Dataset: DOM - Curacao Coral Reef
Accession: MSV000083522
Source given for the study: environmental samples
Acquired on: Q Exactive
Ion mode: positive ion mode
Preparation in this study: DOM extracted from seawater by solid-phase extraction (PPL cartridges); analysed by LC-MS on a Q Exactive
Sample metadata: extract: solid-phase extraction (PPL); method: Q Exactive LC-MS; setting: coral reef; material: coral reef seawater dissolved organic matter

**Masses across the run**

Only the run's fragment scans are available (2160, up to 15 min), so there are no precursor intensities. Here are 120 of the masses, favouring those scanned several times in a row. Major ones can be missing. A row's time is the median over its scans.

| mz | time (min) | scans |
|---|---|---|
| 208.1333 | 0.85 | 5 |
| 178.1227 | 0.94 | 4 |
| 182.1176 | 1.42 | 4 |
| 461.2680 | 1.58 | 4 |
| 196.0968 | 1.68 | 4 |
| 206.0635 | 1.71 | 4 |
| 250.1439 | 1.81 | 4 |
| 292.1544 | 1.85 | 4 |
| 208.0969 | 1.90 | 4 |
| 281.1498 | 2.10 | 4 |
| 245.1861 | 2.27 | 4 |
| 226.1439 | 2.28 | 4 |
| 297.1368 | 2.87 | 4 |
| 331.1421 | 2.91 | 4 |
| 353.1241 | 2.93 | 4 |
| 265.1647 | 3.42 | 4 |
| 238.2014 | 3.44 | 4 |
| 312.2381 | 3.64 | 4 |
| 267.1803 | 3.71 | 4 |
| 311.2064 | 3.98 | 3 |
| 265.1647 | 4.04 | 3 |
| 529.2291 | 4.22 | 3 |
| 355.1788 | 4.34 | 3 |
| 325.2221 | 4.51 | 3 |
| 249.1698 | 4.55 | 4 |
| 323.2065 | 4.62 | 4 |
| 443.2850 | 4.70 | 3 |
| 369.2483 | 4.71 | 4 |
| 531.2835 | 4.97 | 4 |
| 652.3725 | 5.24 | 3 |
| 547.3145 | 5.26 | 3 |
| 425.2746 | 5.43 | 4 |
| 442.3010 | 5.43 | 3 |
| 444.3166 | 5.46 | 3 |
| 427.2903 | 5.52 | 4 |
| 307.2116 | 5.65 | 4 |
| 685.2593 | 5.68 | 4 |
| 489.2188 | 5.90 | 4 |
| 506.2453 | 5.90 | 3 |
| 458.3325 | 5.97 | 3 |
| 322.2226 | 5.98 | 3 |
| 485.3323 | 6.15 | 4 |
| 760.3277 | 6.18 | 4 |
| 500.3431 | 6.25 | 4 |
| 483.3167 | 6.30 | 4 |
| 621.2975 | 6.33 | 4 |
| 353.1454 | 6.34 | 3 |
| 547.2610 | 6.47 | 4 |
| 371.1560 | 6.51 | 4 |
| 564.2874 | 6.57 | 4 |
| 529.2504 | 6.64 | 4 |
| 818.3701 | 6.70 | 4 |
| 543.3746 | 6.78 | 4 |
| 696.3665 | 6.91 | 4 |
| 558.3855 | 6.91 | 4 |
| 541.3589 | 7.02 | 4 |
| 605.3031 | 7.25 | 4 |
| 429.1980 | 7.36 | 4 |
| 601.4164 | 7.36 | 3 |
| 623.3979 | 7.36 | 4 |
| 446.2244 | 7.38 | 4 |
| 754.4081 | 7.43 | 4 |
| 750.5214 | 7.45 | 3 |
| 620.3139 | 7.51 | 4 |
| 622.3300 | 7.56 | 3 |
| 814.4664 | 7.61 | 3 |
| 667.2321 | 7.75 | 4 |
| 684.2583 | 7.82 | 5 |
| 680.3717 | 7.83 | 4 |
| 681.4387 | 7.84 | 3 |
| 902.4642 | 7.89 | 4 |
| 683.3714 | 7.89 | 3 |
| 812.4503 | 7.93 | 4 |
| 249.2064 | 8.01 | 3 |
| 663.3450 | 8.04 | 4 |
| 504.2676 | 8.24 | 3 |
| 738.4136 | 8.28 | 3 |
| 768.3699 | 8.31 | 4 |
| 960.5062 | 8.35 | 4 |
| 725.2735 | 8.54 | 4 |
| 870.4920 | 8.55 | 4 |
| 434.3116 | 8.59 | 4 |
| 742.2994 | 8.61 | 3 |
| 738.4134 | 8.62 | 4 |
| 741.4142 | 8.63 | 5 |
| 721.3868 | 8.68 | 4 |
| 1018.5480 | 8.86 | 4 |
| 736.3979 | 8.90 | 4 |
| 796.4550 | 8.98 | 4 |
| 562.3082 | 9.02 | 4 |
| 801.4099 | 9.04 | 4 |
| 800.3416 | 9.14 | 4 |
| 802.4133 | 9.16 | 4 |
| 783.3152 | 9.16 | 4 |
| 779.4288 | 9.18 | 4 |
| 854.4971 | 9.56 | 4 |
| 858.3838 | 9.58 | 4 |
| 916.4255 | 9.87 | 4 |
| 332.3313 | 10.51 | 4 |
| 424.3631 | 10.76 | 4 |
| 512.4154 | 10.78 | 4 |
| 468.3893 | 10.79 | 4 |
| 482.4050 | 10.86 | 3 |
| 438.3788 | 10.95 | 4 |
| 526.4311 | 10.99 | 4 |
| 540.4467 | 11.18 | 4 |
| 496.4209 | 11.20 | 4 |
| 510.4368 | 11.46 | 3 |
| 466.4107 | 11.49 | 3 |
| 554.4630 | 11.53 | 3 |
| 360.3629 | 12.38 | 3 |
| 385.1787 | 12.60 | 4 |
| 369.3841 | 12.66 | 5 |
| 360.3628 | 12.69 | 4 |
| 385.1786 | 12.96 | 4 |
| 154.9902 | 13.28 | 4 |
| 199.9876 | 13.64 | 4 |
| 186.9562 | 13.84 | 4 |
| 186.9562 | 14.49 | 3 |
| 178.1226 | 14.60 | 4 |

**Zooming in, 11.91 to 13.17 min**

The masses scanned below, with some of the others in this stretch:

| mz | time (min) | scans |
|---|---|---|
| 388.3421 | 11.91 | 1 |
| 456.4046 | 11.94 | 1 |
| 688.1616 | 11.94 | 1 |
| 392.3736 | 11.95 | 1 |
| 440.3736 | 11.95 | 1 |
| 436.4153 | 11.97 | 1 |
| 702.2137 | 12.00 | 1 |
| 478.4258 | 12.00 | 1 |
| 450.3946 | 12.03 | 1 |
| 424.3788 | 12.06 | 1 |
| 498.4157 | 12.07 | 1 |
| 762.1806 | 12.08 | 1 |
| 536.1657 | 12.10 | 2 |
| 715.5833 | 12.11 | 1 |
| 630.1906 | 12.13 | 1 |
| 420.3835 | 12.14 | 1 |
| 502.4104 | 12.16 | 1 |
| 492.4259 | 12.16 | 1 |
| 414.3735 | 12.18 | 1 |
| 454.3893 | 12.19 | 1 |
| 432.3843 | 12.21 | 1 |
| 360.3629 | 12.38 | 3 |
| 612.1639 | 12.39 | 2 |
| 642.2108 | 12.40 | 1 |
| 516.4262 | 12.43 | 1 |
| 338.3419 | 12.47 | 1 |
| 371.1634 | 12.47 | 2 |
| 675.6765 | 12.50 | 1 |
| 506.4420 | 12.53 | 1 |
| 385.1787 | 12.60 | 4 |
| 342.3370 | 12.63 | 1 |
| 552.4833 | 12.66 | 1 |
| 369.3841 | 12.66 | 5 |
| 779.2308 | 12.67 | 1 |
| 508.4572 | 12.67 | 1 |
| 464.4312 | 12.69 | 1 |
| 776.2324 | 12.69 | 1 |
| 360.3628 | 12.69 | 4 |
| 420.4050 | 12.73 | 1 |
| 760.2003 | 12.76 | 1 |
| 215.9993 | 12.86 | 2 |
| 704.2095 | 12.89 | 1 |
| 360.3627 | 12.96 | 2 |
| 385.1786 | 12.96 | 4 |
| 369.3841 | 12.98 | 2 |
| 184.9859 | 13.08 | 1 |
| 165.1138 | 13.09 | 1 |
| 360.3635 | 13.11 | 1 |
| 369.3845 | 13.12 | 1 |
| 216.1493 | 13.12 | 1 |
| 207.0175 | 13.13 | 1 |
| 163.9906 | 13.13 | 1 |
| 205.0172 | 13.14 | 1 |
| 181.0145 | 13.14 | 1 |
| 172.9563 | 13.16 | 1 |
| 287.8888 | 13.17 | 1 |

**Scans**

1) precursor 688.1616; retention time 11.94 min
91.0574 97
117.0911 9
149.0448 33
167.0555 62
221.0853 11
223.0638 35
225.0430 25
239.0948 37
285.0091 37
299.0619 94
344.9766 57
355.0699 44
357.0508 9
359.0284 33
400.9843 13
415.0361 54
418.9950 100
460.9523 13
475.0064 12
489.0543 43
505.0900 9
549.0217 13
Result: Reads as siloxane background ion. Estimated probability 0.95.

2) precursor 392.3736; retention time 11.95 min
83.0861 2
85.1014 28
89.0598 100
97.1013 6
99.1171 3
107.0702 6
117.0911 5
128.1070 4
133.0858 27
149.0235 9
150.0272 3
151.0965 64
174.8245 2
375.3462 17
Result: Losses from the precursor: NH3 to 375.3462. [M+NH4]+ of C22H46O4; probably 2-[2-(2-hexadecoxyethoxy)ethoxy]ethanol, CCCCCCCCCCCCCCCCOCCOCCOCCO or a near isomer. Estimated probability 0.71. Likely class: Organooxygen compounds.

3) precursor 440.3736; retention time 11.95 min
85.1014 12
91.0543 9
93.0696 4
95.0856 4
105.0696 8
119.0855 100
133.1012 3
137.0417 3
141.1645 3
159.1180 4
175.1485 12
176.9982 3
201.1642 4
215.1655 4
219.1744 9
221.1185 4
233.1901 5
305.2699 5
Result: Likely formula C26H46O4 ([M+NH4]+, ion C26H50NO4+). Estimated probability 0.90. Likely class: Benzene and substituted derivatives.

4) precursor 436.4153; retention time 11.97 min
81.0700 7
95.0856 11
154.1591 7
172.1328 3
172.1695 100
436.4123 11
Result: The ion is C28H54NO2+. Estimated probability 0.97.

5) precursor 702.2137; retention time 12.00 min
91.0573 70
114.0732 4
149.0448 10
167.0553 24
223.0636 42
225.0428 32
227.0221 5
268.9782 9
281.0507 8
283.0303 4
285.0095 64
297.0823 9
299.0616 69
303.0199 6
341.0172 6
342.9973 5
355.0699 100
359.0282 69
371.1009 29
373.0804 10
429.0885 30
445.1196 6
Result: Reads as siloxane background ion. Estimated probability 0.95.

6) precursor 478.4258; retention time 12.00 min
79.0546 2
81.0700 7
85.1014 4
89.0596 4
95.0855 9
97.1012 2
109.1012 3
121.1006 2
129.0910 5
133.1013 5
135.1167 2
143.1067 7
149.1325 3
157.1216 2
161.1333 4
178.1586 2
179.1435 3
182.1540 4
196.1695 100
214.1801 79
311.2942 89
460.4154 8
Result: The ion is C30H56NO3+. Estimated probability 0.96. Likely class: Fatty Acyls.

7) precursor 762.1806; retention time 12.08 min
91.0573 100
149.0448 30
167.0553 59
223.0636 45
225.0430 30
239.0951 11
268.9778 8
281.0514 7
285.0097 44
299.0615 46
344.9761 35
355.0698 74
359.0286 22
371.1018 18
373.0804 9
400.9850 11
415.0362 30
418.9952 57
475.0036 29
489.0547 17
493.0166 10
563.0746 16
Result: Reads as siloxane background ion. Estimated probability 0.95.

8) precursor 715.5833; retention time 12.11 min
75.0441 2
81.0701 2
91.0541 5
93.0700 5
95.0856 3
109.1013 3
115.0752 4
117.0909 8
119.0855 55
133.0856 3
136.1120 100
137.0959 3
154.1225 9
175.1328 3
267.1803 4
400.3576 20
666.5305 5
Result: Best ion formula, uncertain: C40H79N2O8+. Estimated probability 0.62.

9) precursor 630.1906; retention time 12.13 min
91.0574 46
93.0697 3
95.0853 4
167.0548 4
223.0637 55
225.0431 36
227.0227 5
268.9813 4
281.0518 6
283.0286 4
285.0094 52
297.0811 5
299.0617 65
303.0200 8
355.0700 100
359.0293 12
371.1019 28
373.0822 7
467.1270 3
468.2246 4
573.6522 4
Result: Reads as siloxane background ion. Estimated probability 0.95.

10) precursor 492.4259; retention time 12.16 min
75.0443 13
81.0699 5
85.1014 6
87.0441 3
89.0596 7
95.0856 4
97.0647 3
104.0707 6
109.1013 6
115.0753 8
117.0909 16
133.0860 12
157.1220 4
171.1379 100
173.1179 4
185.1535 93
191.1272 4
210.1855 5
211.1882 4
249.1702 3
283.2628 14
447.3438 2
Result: Best ion formula, uncertain: C27H58NO6+. This ion alone may not settle the call. Estimated probability 0.62.

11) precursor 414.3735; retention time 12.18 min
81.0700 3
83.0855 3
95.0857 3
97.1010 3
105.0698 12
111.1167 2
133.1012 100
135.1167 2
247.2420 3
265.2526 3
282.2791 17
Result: Likely formula C28H47NO ([M+H]+, ion C28H48NO+). Estimated probability 0.73.

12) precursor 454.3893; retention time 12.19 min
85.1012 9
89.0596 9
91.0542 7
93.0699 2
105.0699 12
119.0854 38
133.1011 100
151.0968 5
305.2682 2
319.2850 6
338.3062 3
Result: Best ion formula, uncertain: C27H52NO4+. Estimated probability 0.70.

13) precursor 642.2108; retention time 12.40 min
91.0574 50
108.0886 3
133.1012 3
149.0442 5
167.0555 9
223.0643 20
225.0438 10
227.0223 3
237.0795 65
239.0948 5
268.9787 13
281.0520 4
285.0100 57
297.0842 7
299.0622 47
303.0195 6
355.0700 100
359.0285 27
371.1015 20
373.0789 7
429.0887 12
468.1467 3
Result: Reads as siloxane background ion. Estimated probability 0.95.

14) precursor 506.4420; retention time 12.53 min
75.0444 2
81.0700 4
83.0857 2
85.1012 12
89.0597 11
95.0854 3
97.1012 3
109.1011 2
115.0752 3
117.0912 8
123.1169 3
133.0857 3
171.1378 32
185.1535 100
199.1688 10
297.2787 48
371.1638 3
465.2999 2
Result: Likely formula C28H56O6 ([M+NH4]+, ion C28H60NO6+). A better scan would help confirm this. Estimated probability 0.87.
Structure candidates for C28H56O6 [M+NH4]+, most likely first: 15% CCCCCCCCCCCOCCOCCOCCOCCOC(=O)CCCCCCCC (in silico); 85% other

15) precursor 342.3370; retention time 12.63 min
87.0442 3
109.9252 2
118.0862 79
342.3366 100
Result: The ion is C21H44NO2+. Estimated probability 0.99.

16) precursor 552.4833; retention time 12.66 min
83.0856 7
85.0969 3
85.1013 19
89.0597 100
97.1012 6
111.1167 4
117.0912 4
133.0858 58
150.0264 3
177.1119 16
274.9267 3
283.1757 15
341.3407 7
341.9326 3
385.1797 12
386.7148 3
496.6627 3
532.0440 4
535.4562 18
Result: Losses from the precursor: NH3 to 535.4562. Tentatively CCCCCCCCCCCCCCCCCCOCCOCCOCCOCCOCCOCCO or a related isomer (C30H62O7, [M+NH4]+). Estimated probability 0.62. Likely class: Organooxygen compounds.

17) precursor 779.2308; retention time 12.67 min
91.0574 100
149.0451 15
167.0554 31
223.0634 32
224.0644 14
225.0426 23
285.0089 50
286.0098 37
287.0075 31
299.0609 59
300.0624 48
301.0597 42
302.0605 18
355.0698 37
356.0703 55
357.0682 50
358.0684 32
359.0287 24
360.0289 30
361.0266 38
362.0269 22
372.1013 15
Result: Formula: undetermined. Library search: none.

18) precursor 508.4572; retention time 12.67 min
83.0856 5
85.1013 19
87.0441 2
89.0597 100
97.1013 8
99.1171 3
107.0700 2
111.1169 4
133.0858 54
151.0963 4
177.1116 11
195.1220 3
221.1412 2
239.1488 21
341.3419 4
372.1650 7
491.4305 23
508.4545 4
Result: Losses from the precursor: NH3 to 491.4305. Tentatively 2-[2-[2-[2-(2-octadecoxyethoxy)ethoxy]ethoxy]ethoxy]ethanol, CCCCCCCCCCCCCCCCCCOCCOCCOCCOCCOCCO or a related isomer (C28H58O6, [M+NH4]+). Estimated probability 0.60. Likely class: Organooxygen compounds.

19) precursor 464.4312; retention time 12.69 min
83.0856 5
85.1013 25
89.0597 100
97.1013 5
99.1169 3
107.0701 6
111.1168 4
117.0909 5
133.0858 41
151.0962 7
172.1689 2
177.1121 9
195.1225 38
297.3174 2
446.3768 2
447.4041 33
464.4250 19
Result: Losses from the precursor: NH3 to 447.4041. Tentatively 2-[2-[2-(2-octadecoxyethoxy)ethoxy]ethoxy]ethanol, CCCCCCCCCCCCCCCCCCOCCOCCOCCOCCO or a related isomer (C26H54O5, [M+NH4]+). Estimated probability 0.69. Likely class: Organooxygen compounds.

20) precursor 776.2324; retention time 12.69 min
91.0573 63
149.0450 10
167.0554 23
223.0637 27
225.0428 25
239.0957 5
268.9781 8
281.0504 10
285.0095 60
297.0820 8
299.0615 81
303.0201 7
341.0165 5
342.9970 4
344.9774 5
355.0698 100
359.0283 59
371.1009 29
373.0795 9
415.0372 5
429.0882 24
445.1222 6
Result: Reads as siloxane background ion. Estimated probability 0.95.

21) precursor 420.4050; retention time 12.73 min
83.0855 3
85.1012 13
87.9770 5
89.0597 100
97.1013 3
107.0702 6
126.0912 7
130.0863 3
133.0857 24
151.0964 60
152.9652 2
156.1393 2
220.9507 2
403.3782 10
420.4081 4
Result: Losses from the precursor: NH3 to 403.3782. Tentatively 2-[2-(2-octadecoxyethoxy)ethoxy]ethanol, CCCCCCCCCCCCCCCCCCOCCOCCOCCO or a related isomer (C24H50O4, [M+NH4]+). Estimated probability 0.65. Likely class: Organooxygen compounds.

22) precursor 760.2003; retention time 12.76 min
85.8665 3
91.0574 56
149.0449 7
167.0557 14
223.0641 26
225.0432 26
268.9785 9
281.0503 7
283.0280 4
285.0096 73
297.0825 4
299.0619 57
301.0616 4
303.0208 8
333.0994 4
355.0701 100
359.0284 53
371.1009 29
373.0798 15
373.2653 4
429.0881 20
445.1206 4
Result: Reads as siloxane background ion. Estimated probability 0.95.

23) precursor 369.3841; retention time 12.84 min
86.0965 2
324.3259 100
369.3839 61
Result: Losses from the precursor: C2H7N to 324.3259. [M+H]+ of C23H48N2O; probably Stearamidopropyl dimethylamine, CCCCCCCCCCCCCCCCCC(=O)NCCCN(C)C or a near isomer. Estimated probability 0.81. Likely class: Fatty Acyls.

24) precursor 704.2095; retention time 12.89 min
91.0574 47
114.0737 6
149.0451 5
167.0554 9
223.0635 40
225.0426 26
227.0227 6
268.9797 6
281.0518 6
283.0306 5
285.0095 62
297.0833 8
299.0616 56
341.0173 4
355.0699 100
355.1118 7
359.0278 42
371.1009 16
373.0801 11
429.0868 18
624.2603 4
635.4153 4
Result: Reads as siloxane background ion. Estimated probability 0.95.

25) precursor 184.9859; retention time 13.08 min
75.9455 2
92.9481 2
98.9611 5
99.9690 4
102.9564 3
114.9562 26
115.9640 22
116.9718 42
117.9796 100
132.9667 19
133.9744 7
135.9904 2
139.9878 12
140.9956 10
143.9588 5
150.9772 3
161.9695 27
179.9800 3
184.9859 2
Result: Reads as inorganic or metal-containing ion. Estimated probability 0.80.

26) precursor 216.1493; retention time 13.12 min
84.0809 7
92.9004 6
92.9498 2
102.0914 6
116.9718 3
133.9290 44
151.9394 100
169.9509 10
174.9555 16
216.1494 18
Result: Small ions: 84.0809 C5H10N+. Formula: undetermined. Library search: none.

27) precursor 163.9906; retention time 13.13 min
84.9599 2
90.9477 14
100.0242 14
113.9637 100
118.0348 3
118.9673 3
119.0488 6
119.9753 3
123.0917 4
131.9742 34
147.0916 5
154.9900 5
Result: Probably not a sample metabolite as such: iron adduct ion, FeC5H6N3+. Estimated probability 0.90.

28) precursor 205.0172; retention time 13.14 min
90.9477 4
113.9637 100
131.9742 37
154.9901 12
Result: Reads as inorganic or metal-containing ion. Estimated probability 0.80.

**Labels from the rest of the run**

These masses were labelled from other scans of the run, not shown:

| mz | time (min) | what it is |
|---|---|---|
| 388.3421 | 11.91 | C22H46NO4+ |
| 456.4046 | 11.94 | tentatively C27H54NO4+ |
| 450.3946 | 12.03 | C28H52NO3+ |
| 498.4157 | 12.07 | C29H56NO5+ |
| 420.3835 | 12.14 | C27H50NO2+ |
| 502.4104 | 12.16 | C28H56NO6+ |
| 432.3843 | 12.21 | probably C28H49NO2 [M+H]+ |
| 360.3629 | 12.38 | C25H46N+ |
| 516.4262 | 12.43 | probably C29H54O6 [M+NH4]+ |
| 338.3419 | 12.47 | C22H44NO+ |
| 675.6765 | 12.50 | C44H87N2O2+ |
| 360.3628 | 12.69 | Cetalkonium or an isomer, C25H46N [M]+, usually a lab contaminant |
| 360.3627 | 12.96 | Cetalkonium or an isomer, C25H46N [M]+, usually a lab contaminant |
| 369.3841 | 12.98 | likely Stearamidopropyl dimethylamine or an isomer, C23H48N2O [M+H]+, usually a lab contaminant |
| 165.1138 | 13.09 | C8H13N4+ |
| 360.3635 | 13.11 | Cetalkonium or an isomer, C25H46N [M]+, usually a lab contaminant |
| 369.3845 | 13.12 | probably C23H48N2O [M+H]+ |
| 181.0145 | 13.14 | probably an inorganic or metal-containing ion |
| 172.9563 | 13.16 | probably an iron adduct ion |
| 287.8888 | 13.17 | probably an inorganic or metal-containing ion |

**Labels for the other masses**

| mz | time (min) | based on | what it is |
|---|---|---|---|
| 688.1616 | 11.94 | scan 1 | probably a siloxane background ion |
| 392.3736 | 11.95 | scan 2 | likely 2-[2-(2-hexadecoxyethoxy)ethoxy]ethanol or an isomer, C22H46O4 [M+NH4]+, usually a lab contaminant |
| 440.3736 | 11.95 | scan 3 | probably C26H46O4 [M+NH4]+ |
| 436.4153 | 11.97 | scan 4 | C28H54NO2+ |
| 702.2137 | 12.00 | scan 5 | probably a siloxane background ion |
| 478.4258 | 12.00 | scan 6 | C30H56NO3+ |
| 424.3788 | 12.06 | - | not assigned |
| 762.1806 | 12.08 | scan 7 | probably a siloxane background ion |
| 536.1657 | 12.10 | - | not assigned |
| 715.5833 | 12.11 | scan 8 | tentatively C40H79N2O8+ |
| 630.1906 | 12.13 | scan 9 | probably a siloxane background ion |
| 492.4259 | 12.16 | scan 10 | tentatively C27H58NO6+ |
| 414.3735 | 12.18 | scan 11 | probably C28H47NO [M+H]+ |
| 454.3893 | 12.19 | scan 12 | tentatively C27H52NO4+ |
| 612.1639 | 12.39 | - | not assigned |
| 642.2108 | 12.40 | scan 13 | probably a siloxane background ion |
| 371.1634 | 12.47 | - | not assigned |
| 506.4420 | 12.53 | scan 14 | probably C28H56O6 [M+NH4]+ |
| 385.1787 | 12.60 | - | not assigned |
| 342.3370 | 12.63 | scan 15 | C21H44NO2+ |
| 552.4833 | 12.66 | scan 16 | tentatively CCCCCCCCCCCCCCCCCCOCCOCCOCCOCCOCCOCCO or an isomer, C30H62O7 [M+NH4]+, usually a lab contaminant |
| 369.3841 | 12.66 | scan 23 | likely Stearamidopropyl dimethylamine or an isomer, C23H48N2O [M+H]+, usually a lab contaminant |
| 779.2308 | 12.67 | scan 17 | not assigned |
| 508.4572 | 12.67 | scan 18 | tentatively 2-[2-[2-[2-(2-octadecoxyethoxy)ethoxy]ethoxy]ethoxy]ethanol or an isomer, C28H58O6 [M+NH4]+, usually a lab contaminant |
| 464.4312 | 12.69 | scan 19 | tentatively 2-[2-[2-(2-octadecoxyethoxy)ethoxy]ethoxy]ethanol or an isomer, C26H54O5 [M+NH4]+, usually a lab contaminant |
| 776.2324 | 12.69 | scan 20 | probably a siloxane background ion |
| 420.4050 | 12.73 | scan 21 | tentatively 2-[2-(2-octadecoxyethoxy)ethoxy]ethanol or an isomer, C24H50O4 [M+NH4]+, usually a lab contaminant |
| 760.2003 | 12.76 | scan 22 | probably a siloxane background ion |
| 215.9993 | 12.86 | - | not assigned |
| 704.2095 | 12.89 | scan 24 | probably a siloxane background ion |
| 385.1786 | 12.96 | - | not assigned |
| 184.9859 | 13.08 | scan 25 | probably an inorganic or metal-containing ion |
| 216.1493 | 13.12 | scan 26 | not assigned |
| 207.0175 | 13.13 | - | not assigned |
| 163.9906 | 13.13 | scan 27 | probably an iron adduct ion |
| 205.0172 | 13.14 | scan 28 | probably an inorganic or metal-containing ion |